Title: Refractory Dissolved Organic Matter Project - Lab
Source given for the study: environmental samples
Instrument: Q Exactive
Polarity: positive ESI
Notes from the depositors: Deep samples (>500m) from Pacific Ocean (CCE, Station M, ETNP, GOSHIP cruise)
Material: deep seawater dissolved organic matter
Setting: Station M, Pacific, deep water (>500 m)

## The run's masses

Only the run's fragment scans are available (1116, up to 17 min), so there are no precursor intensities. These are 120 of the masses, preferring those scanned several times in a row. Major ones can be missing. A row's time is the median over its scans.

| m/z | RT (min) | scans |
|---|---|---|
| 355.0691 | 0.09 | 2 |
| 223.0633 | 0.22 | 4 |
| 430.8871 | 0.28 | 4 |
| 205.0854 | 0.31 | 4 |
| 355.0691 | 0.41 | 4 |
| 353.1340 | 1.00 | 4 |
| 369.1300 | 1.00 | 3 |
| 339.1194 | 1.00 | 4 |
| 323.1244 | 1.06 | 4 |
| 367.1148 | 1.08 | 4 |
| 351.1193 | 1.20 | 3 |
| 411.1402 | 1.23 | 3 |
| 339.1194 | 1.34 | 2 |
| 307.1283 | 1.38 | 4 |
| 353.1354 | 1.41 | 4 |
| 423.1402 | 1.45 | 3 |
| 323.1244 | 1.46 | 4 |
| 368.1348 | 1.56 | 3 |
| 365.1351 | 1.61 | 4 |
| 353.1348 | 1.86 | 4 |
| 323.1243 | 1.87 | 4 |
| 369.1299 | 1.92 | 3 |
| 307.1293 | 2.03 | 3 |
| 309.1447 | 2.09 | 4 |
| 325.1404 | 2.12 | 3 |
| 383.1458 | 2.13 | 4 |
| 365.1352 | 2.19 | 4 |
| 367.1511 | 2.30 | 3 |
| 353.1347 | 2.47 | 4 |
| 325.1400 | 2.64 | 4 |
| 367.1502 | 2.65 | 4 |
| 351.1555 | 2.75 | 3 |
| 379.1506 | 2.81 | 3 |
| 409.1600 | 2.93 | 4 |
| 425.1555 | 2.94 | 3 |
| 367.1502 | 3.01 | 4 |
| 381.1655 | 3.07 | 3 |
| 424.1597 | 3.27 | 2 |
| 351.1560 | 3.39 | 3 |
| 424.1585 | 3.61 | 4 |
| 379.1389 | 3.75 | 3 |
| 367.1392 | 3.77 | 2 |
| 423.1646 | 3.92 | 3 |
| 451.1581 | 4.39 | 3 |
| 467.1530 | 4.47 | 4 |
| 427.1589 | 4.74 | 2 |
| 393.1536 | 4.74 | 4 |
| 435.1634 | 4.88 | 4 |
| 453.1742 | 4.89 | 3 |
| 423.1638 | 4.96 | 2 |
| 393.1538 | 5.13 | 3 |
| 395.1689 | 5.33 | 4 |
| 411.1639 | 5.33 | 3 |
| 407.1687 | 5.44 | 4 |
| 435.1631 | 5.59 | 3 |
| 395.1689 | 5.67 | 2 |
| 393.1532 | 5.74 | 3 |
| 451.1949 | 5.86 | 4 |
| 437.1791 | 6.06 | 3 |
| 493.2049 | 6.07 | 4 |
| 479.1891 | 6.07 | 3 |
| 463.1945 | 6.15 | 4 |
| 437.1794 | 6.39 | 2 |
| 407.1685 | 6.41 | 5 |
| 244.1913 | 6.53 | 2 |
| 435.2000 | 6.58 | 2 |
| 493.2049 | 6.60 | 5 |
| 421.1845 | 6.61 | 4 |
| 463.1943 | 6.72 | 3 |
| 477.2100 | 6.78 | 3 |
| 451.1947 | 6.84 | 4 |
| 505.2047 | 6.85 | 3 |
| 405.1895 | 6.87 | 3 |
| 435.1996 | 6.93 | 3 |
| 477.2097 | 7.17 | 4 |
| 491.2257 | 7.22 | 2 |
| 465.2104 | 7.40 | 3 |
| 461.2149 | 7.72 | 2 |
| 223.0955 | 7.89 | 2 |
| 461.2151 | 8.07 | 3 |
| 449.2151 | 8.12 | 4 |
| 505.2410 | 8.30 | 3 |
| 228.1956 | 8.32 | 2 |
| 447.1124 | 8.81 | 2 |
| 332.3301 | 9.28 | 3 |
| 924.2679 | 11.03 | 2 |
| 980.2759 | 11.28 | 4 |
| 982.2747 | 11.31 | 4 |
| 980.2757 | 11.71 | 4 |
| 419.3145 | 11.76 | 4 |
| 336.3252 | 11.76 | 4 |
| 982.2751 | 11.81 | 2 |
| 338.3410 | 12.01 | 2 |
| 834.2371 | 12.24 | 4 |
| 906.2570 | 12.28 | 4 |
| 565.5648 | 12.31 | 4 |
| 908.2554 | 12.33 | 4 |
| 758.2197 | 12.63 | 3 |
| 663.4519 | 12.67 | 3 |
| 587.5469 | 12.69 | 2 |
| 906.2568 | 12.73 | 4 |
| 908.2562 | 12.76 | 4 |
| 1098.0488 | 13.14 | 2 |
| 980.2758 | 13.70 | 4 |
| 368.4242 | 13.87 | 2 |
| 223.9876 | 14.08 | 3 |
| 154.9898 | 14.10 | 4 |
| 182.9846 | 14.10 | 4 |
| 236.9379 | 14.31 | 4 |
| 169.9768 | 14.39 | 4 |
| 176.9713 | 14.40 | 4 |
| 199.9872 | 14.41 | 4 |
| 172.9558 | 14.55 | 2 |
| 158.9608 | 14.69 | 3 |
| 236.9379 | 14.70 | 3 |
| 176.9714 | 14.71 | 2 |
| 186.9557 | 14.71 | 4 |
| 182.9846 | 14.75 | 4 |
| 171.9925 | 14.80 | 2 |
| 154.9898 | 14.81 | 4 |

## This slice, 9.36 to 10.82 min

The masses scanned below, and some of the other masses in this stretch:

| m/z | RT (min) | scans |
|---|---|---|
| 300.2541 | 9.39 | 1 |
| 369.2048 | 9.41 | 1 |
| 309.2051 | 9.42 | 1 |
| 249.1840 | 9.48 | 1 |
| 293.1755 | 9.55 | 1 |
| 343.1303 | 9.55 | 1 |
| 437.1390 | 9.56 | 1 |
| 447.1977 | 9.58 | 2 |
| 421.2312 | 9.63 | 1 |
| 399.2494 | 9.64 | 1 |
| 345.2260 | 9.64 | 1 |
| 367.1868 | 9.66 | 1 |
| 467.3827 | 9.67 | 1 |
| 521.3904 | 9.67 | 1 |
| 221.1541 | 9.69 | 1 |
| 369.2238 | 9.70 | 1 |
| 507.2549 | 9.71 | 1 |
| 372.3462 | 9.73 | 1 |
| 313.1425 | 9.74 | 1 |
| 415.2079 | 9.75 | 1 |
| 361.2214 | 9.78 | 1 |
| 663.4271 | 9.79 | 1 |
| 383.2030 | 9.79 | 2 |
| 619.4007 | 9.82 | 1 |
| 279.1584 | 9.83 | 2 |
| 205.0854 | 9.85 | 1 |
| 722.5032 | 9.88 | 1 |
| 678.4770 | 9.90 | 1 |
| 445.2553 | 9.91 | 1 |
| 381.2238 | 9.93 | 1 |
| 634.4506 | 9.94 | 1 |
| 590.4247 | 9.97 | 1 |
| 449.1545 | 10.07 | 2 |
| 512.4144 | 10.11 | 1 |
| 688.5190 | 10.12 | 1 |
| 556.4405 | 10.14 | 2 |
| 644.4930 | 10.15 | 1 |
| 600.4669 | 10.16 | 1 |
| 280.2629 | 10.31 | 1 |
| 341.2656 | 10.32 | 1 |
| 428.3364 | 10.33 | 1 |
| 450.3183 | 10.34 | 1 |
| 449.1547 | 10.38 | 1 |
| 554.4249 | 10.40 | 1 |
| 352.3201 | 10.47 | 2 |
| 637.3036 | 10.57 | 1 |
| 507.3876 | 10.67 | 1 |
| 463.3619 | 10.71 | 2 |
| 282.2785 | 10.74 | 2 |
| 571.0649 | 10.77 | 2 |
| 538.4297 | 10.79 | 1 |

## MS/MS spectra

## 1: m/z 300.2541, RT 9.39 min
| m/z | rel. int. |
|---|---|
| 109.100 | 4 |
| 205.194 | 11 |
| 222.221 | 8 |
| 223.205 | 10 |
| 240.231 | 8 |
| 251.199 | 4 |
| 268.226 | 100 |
Fragments: 268.226 C16H30NO2+, 205.194 C15H25+. Likely formula C17H33NO3 ([M+H]+, ion C17H34NO3+).

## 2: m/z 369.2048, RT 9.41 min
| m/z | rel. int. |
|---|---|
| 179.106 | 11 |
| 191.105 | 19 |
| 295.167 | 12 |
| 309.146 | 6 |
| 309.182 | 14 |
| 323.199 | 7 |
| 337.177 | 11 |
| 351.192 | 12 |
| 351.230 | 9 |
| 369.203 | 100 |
Fragments: 309.182 C21H25O2+, 295.167 C20H23O2+, 191.105 C12H15O2+. Composition C23H29O4+; not identified further.

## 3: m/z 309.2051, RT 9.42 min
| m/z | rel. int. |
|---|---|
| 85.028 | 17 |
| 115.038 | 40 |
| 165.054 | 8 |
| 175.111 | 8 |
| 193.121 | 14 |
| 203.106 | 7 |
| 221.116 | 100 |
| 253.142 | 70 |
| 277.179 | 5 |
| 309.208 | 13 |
Fragments: 253.142 C14H21O4+, 221.116 C13H17O3+, 115.038 C5H7O3+, 85.028 C4H5O2+. Composition C18H29O4+; not identified further.

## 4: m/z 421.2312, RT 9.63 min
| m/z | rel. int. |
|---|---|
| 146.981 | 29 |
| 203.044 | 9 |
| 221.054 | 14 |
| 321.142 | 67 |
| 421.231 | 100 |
Peaks explained: 321.142 C12H27NaO6P+, 221.054 C6H15NaO5P+, 146.981 C2H5NaO4P+. Level 3: related to the [M+Na]+ ion of a known compound, CCCCOCCOP(=O)(OCCOCCCC)OCCOCCC(C)O, with -O (-15.9949 Da). So [M+Na]+ of C18H39O7P. The formula is firmer than the structure.

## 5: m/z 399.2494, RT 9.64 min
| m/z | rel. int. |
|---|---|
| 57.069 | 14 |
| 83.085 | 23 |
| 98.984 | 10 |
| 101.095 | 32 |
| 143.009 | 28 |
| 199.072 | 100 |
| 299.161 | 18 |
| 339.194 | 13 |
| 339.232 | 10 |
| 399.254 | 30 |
Appears at about the same time as scan 4, and together they fit one molecule, C18H39O7P, as [M+Na]+ there and [M+H]+ here. Assigned product ions: 299.161 C12H28O6P+, 199.072 C6H16O5P+, 143.009 C2H8O5P+, 101.095 C6H13O+, 83.085 C6H11+, 57.069 C4H9+. [M+H]+ of C18H39O7P; probably Tri(butoxyethyl)phosphate, CCCCOCCOP(=O)(OCCOCCCC)OCCOCCCC or a near isomer.
Candidates for C18H39O7P [M+H]+, with the chance of each:
  Tri(butoxyethyl)phosphate, CCCCOCCOP(=O)(OCCOCCCC)OCCOCCCC (0.39)
  tris[2-(2-methylpropoxy)ethyl] phosphate, CC(C)COCCOP(=O)(OCCOCC(C)C)OCCOCC(C)C (0.04)
  other (0.57)

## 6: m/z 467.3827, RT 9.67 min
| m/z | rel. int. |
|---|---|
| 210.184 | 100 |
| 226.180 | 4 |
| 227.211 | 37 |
Peaks explained: 227.211 C13H27N2O+, 210.184 C13H24NO+. Composition C27H51N2O4+; not identified further.

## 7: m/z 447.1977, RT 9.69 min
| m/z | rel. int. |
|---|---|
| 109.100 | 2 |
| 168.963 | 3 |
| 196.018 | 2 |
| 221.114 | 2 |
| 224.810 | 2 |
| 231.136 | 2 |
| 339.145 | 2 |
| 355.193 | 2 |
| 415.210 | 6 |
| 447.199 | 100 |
Best ion formula, uncertain: C22H32NaO8+. A better scan would help confirm this.

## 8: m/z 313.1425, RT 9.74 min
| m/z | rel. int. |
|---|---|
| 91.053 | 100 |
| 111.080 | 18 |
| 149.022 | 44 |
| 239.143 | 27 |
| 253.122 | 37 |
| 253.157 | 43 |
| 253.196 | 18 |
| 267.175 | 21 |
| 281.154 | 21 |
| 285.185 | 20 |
Fragment formulas: 149.022 C8H5O3+, 91.053 C7H7+. Composition C19H21O4+; not identified further.

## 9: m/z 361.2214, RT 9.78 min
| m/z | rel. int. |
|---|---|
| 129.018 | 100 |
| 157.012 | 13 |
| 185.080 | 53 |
Fragment formulas: 185.080 C9H13O4+, 157.012 C6H5O5+, 129.018 C5H5O4+. Putatively Tributyl citrate (C18H32O7, [M+H]+): OC(CC(=O)OCCCC)(CC(=O)OCCCC)C(=O)OCCCC

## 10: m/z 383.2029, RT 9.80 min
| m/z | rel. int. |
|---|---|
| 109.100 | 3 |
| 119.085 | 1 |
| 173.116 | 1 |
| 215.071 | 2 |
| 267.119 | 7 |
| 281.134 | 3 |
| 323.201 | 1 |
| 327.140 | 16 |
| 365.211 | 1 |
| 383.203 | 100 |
Elutes with scan 9, and together they fit one molecule, C18H32O7, as [M+H]+ there and [M+Na]+ here. Precursor loses C4H8 to 327.140. [M+Na]+ of C18H32O7, probably Tributyl citrate, CCCCOC(=O)CC(O)(CC(=O)OCCCC)C(=O)OCCCC. Class: Carboxylic acids and derivatives.
Candidates for C18H32O7 [M+Na]+, with the chance of each:
  Tributyl citrate, CCCCOC(=O)CC(O)(CC(=O)OCCCC)C(=O)OCCCC (0.84)
  tris(2-methylpropyl) 2-hydroxypropane-1,2,3-tricarboxylate, CC(C)COC(=O)CC(O)(CC(=O)OCC(C)C)C(=O)OCC(C)C (0.06)
  other (0.10)

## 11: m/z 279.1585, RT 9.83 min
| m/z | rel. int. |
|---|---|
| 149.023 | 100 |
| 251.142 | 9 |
Tentatively Dibutyl phthalate, CCCCOC(=O)c1ccccc1C(=O)OCCCC or a related isomer (C16H22O4, [M+H]+). Class: Benzene and substituted derivatives.

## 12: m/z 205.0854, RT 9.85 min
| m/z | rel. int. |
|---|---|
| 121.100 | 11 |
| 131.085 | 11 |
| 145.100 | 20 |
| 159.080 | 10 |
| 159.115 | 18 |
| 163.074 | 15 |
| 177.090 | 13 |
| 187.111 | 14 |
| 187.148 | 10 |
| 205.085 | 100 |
Fragment formulas: 177.090 C11H13O2+, 163.074 C10H11O2+, 159.080 C11H11O+, 131.085 C10H11+, 121.100 C9H13+. Composition C12H13O3+; not identified further.

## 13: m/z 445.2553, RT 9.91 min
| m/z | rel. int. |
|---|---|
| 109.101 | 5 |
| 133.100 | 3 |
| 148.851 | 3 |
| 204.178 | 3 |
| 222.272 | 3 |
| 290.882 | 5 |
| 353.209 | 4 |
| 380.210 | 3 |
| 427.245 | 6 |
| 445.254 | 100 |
Assigned product ions: 427.245 C24H36NaO5+, 353.209 C23H29O3+, 133.100 C10H13+, 109.101 C8H13+. Best ion formula, uncertain: C24H38NaO6+.

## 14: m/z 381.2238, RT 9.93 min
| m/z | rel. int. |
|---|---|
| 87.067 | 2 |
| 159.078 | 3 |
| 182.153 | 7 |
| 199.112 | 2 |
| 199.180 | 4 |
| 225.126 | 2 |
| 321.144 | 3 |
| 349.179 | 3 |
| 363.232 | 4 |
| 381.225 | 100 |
Best ion formula, uncertain: C19H34NaO6+. A better scan would help confirm this.

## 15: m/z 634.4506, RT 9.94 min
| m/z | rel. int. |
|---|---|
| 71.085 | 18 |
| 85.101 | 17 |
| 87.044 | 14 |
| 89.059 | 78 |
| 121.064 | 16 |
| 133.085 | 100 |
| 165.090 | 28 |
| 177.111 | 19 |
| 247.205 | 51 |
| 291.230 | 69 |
Fragment formulas: 291.230 C19H31O2+, 247.205 C17H27O+, 133.085 C6H13O3+, 89.059 C4H9O2+. Tentative: Nonoxynol-9 (C33H60O10, [M+NH4]+), CCCCCCCCCc1ccc(OCCOCCOCCOCCOCCOCCOCCOCCOCCO)cc1, or a close isomer.

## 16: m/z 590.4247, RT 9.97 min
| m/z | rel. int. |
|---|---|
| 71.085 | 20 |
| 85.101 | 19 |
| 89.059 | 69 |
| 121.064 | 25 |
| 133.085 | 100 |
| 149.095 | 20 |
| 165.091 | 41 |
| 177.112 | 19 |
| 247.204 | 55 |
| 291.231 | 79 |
Fragment formulas: 291.231 C19H31O2+, 247.204 C17H27O+, 165.091 C10H13O2+, 149.095 C10H13O+, 121.064 C8H9O+, 71.085 C5H11+. Tentatively CCCCCCCCCc1ccc(OCCOCCOCCOCCOCCOCCOCCOCCO)cc1 or a related isomer (C31H56O9, [M+NH4]+). Class: Phenol ethers.
Candidates for C31H56O9 [M+NH4]+, with the chance of each:
  CCCCCCCCCc1ccc(OCCOCCOCCOCCOCCOCCOCCOCCO)cc1 (0.30)
  CCCCCCC(C)(C)c1ccc(OCCOCCOCCOCCOCCOCCOCCOCCO)cc1 (0.20)
  other (0.50)

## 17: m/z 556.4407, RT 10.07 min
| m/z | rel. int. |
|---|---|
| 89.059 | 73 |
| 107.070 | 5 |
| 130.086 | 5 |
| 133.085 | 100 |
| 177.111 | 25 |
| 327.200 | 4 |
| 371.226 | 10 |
Peaks explained: 177.111 C8H17O4+, 133.085 C6H13O3+, 89.059 C4H9O2+. Composition C28H62NO9+; not identified further. Class: Organooxygen compounds.

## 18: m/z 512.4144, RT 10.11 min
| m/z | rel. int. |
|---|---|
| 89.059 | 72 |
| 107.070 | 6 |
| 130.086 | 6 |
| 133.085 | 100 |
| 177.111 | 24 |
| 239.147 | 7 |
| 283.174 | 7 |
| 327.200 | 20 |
Assigned ions: 327.200 C14H31O8+, 283.174 C12H27O7+, 239.147 C10H23O6+, 177.111 C8H17O4+, 133.085 C6H13O3+, 89.059 C4H9O2+. Likely formula C26H54O8 ([M+NH4]+, ion C26H58NO8+). Class: Organooxygen compounds.

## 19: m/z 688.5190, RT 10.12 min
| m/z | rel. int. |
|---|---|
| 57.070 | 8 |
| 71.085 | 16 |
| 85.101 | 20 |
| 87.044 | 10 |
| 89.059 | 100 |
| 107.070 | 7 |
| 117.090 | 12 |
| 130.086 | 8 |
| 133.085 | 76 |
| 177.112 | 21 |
Assigned ions: 177.112 C8H17O4+, 133.085 C6H13O3+, 89.059 C4H9O2+. Likely formula C34H70O12 ([M+NH4]+, ion C34H74NO12+).
Candidates for C34H70O12 [M+NH4]+, with the chance of each:
  CCCCCCCCCCCCOCCOCCOCCOCCOCCOCCOCCOCCOCCOCCOCCO (0.56)
  other (0.44)

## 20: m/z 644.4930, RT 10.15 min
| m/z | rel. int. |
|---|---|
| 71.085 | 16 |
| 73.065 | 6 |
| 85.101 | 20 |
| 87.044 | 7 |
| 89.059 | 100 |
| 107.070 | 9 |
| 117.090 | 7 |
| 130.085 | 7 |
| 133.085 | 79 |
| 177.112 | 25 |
Peaks explained: 177.112 C8H17O4+, 133.085 C6H13O3+, 89.059 C4H9O2+, 85.101 C6H13+. Likely formula C32H66O11 ([M+NH4]+, ion C32H70NO11+). Class: Organooxygen compounds.
Candidates for C32H66O11 [M+NH4]+, with the chance of each:
  CCCCCCCCCCCCOCCOCCOCCOCCOCCOCCOCCOCCOCCOCCO (0.52)
  other (0.48)

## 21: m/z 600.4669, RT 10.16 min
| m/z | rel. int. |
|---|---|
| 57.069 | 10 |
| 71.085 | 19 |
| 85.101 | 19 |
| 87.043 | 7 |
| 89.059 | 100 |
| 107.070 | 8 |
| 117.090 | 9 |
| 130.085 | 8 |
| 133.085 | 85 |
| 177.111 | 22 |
Fragments: 177.111 C8H17O4+, 133.085 C6H13O3+, 89.059 C4H9O2+. Composition C30H66NO10+; not identified further. Class: Organooxygen compounds.

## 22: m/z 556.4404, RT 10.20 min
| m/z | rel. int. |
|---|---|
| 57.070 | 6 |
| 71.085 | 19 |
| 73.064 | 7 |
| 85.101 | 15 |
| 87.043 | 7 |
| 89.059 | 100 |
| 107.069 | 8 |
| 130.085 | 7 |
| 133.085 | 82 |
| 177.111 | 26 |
Peaks explained: 133.085 C6H13O3+, 89.059 C4H9O2+. [M+NH4]+ of C28H58O9; probably Octaethylene glycol monododecyl ether, CCCCCCCCCCCCOCCOCCOCCOCCOCCOCCOCCOCCO or a near isomer. Class: Organooxygen compounds.

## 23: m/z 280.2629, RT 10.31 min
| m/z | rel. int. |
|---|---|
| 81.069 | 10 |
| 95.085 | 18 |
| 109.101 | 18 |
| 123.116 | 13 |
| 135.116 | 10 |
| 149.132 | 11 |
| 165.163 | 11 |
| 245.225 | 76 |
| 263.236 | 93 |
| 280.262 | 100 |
Precursor loses NH3 to 263.236, H2O + NH3 to 245.225. Fragments: 263.236 C18H31O+, 245.225 C18H29+. Tentatively the lipid FA 18:2 amide (C18H33NO, [M+H]+).

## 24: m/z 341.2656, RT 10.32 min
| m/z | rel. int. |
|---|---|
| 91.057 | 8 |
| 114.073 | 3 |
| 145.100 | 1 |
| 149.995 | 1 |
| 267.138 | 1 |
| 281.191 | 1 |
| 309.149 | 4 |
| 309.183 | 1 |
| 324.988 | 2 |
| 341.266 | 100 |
Best ion formula, uncertain: C18H38NaO4+. Another ion of the same compound would help confirm this.

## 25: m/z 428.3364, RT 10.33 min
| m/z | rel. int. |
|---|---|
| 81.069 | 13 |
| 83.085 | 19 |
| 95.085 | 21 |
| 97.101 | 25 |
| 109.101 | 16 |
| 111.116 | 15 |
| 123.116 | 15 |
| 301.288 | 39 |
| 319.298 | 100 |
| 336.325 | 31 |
Assigned ions: 319.298 C22H39O+, 301.288 C22H37+. Composition C24H46NO5+; not identified further.

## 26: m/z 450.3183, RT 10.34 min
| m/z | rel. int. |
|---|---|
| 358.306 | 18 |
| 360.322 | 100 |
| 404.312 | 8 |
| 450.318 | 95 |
Composition C24H45NNaO5+; not identified further. Another ion of the same compound would help confirm this.

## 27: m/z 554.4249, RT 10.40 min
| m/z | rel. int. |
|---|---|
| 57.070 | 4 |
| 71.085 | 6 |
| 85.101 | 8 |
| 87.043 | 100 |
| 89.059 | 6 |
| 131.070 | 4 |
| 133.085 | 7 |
Peaks explained: 87.043 C4H7O2+, 85.101 C6H13+. Tentatively CCCCCCCCCCCCOCCOCCOCCOCCOCCOCCOCCOC(C)=O or a related isomer (C28H56O9, [M+NH4]+). Class: Carboxylic acids and derivatives.

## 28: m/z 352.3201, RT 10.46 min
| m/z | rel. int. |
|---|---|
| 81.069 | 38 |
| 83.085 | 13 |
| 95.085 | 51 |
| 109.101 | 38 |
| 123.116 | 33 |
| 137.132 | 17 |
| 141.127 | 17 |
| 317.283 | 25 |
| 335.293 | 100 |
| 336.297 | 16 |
Precursor loses NH3 to 335.293, H2O + NH3 to 317.283. Tentatively the lipid FA 22:3 (C22H38O2, [M+NH4]+).

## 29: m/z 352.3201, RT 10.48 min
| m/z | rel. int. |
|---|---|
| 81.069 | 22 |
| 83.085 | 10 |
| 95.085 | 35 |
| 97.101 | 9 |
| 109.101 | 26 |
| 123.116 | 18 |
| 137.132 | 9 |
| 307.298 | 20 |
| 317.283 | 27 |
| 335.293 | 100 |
Assigned ions: 335.293 C22H39O2+, 95.085 C7H11+. Composition C22H42NO2+; not identified further.

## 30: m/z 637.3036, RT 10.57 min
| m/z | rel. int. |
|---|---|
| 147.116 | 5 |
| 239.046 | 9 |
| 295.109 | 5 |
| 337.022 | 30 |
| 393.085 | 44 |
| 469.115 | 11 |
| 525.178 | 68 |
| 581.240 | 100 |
Precursor loses C4H8 to 581.240. Tentatively CC(C)(C)c1ccc(OP2(=O)OCC3(CO2)COP(=O)(Oc2ccc(C(C)(C)C)cc2C(C)(C)C)OC3)c(C(C)(C)C)c1 (C33H50O8P2, [M+H]+). A better scan would help confirm this.
Candidates for C33H50O8P2 [M+H]+, with the chance of each:
  CC(C)(C)c1ccc(OP2(=O)OCC3(CO2)COP(=O)(Oc2ccc(C(C)(C)C)cc2C(C)(C)C)OC3)c(C(C)(C)C)c1 (0.60)
  other (0.40)

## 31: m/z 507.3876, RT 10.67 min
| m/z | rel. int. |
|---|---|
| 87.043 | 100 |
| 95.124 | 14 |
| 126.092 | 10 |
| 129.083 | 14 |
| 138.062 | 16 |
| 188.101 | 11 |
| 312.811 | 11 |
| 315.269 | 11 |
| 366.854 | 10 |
Tentatively CCCCCCCCCCCCCOCCOCCOCCOCCOCCOCCOC(C)=O or a related isomer (C27H54O8, [M+H]+). A better scan would help confirm this.

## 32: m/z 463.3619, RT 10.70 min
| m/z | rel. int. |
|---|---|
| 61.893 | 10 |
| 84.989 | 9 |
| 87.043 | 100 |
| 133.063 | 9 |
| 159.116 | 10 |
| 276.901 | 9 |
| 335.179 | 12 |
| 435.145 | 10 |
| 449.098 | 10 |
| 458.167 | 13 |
Best ion formula, uncertain: C25H51O7+. A better scan would help confirm this.

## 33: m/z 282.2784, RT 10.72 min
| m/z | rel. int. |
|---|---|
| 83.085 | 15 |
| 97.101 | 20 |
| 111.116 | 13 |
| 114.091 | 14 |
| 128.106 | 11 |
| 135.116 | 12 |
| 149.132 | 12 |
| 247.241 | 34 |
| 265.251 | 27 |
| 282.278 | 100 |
Precursor loses NH3 to 265.251, H2O + NH3 to 247.241. Fragments: 265.251 C18H33O+, 247.241 C18H31+. Tentatively the lipid FA 18:1 amide (C18H35NO, [M+H]+).

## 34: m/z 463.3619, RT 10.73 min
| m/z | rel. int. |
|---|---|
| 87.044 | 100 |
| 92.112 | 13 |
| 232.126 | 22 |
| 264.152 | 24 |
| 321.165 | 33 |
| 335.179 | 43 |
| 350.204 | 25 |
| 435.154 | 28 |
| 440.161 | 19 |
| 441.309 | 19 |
Best ion formula, uncertain: C25H51O7+. A better scan would help confirm this.

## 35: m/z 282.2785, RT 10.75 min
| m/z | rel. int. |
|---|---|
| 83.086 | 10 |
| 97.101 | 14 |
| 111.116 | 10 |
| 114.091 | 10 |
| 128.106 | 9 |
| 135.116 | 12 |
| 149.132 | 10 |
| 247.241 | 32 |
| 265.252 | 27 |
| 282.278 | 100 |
Peaks explained: 265.252 C18H33O+, 247.241 C18H31+, 135.116 C10H15+, 97.101 C7H13+. C18H35NO, seen as [M+H]+: FA 18:1 amide. Class: fatty acid amide.

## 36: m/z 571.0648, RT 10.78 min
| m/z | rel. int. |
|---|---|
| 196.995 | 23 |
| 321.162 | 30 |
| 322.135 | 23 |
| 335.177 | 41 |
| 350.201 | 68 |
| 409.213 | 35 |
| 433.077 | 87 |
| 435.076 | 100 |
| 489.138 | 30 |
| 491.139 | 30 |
No confident formula. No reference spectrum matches.

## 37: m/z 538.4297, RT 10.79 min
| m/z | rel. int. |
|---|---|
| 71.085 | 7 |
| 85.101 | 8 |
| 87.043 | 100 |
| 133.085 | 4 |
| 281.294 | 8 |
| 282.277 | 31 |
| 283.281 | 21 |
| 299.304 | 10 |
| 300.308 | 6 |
Composition C28H60NO8+; not identified further.

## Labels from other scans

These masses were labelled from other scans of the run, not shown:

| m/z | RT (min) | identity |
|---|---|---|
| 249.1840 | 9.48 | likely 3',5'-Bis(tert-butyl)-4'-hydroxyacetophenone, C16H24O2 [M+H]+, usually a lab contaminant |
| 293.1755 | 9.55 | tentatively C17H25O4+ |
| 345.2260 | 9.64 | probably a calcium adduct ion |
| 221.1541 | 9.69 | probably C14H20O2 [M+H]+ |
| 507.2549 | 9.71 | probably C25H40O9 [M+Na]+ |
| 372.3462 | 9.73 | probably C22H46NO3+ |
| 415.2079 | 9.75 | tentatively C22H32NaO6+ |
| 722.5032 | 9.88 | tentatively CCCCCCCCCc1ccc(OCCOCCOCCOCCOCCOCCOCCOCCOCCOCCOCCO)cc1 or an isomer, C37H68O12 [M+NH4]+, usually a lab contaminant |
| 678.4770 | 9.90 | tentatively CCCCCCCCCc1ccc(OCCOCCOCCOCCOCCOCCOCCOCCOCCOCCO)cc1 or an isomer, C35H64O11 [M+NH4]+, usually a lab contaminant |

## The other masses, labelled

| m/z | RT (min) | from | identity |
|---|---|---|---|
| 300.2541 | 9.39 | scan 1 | probably C17H33NO3 [M+H]+ |
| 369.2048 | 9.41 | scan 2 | C23H29O4+ |
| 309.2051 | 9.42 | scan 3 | C18H29O4+ |
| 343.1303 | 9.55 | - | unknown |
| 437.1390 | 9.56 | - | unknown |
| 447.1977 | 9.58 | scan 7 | tentatively C22H32NaO8+ |
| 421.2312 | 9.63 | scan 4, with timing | probably [M+Na]+ of the molecule that gives 399.2494 (likely Tri(butoxyethyl)phosphate or an isomer), usually a lab contaminant |
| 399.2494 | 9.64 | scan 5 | likely Tri(butoxyethyl)phosphate or an isomer, C18H39O7P [M+H]+, usually a lab contaminant |
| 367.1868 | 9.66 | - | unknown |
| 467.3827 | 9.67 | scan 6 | C27H51N2O4+ |
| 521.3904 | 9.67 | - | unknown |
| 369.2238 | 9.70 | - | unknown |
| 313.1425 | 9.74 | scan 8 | C19H21O4+ |
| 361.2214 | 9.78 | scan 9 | putatively Tributyl citrate, C18H32O7 [M+H]+, usually a lab contaminant |
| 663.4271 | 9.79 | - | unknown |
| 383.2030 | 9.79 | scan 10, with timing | probably [M+Na]+ of the molecule that gives 361.2214 (putatively Tributyl citrate), usually a lab contaminant |
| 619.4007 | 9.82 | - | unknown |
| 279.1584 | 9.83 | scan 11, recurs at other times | tentatively Dibutyl phthalate or an isomer, C16H22O4 [M+H]+, usually a lab contaminant (perhaps background, or a peak's tail) |
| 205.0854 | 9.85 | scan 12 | C12H13O3+ |
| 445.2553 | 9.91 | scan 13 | tentatively C24H38NaO6+ |
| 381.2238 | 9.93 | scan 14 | tentatively C19H34NaO6+ |
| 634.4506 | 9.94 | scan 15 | tentatively Nonoxynol-9 or an isomer, C33H60O10 [M+NH4]+, usually a lab contaminant |
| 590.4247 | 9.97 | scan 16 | tentatively CCCCCCCCCc1ccc(OCCOCCOCCOCCOCCOCCOCCOCCO)cc1 or an isomer, C31H56O9 [M+NH4]+, usually a lab contaminant |
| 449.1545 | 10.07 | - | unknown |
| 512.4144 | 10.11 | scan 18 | probably C26H54O8 [M+NH4]+, in a PEG-type series, so probably a contaminant |
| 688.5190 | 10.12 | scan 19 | probably C34H70O12 [M+NH4]+, in a PEG-type series, so probably a contaminant |
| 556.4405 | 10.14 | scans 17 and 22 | likely Octaethylene glycol monododecyl ether or an isomer, C28H58O9 [M+NH4]+, usually a lab contaminant |
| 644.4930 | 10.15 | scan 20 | probably C32H66O11 [M+NH4]+, in a PEG-type series, so probably a contaminant |
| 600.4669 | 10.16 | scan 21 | C30H66NO10+, in a PEG-type series, so probably a contaminant |
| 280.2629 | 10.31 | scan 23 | tentatively FA 18:2 amide, C18H33NO [M+H]+ |
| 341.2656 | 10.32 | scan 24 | tentatively C18H38NaO4+ |
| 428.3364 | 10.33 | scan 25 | C24H46NO5+ |
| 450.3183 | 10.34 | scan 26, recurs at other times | probably C24H45NNaO5+ (perhaps background, or a peak's tail) |
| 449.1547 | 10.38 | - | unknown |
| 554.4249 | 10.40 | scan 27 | tentatively CCCCCCCCCCCCOCCOCCOCCOCCOCCOCCOCCOC(C)=O or an isomer, C28H56O9 [M+NH4]+, usually a lab contaminant |
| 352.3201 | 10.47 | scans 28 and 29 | tentatively FA 22:3, C22H38O2 [M+NH4]+ |
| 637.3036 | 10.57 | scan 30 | tentatively CC(C)(C)c1ccc(OP2(=O)OCC3(CO2)COP(=O)(Oc2ccc(C(C)(C)C)cc2C(C)(C)C)OC3)c(C(C)(C)C)c1, C33H50O8P2 [M+H]+, usually a lab contaminant |
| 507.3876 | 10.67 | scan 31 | tentatively CCCCCCCCCCCCCOCCOCCOCCOCCOCCOCCOC(C)=O or an isomer, C27H54O8 [M+H]+, usually a lab contaminant |
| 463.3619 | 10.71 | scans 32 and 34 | tentatively C25H51O7+ |
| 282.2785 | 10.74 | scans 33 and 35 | putatively FA 18:1 amide, C18H35NO [M+H]+, usually a lab contaminant |
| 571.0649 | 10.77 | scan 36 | unknown |
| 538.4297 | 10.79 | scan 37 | C28H60NO8+ |

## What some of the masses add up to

- At 9.64 min, 2 masses probably come from one molecule, likely Tri(butoxyethyl)phosphate or an isomer (C18H39O7P), usually a lab contaminant: 399.2494 [M+H]+ and 421.2312 [M+Na]+.
- At 9.78 min, 2 masses probably come from one molecule, putatively Tributyl citrate (C18H32O7), usually a lab contaminant: 361.2214 [M+H]+ and 383.2030 [M+Na]+.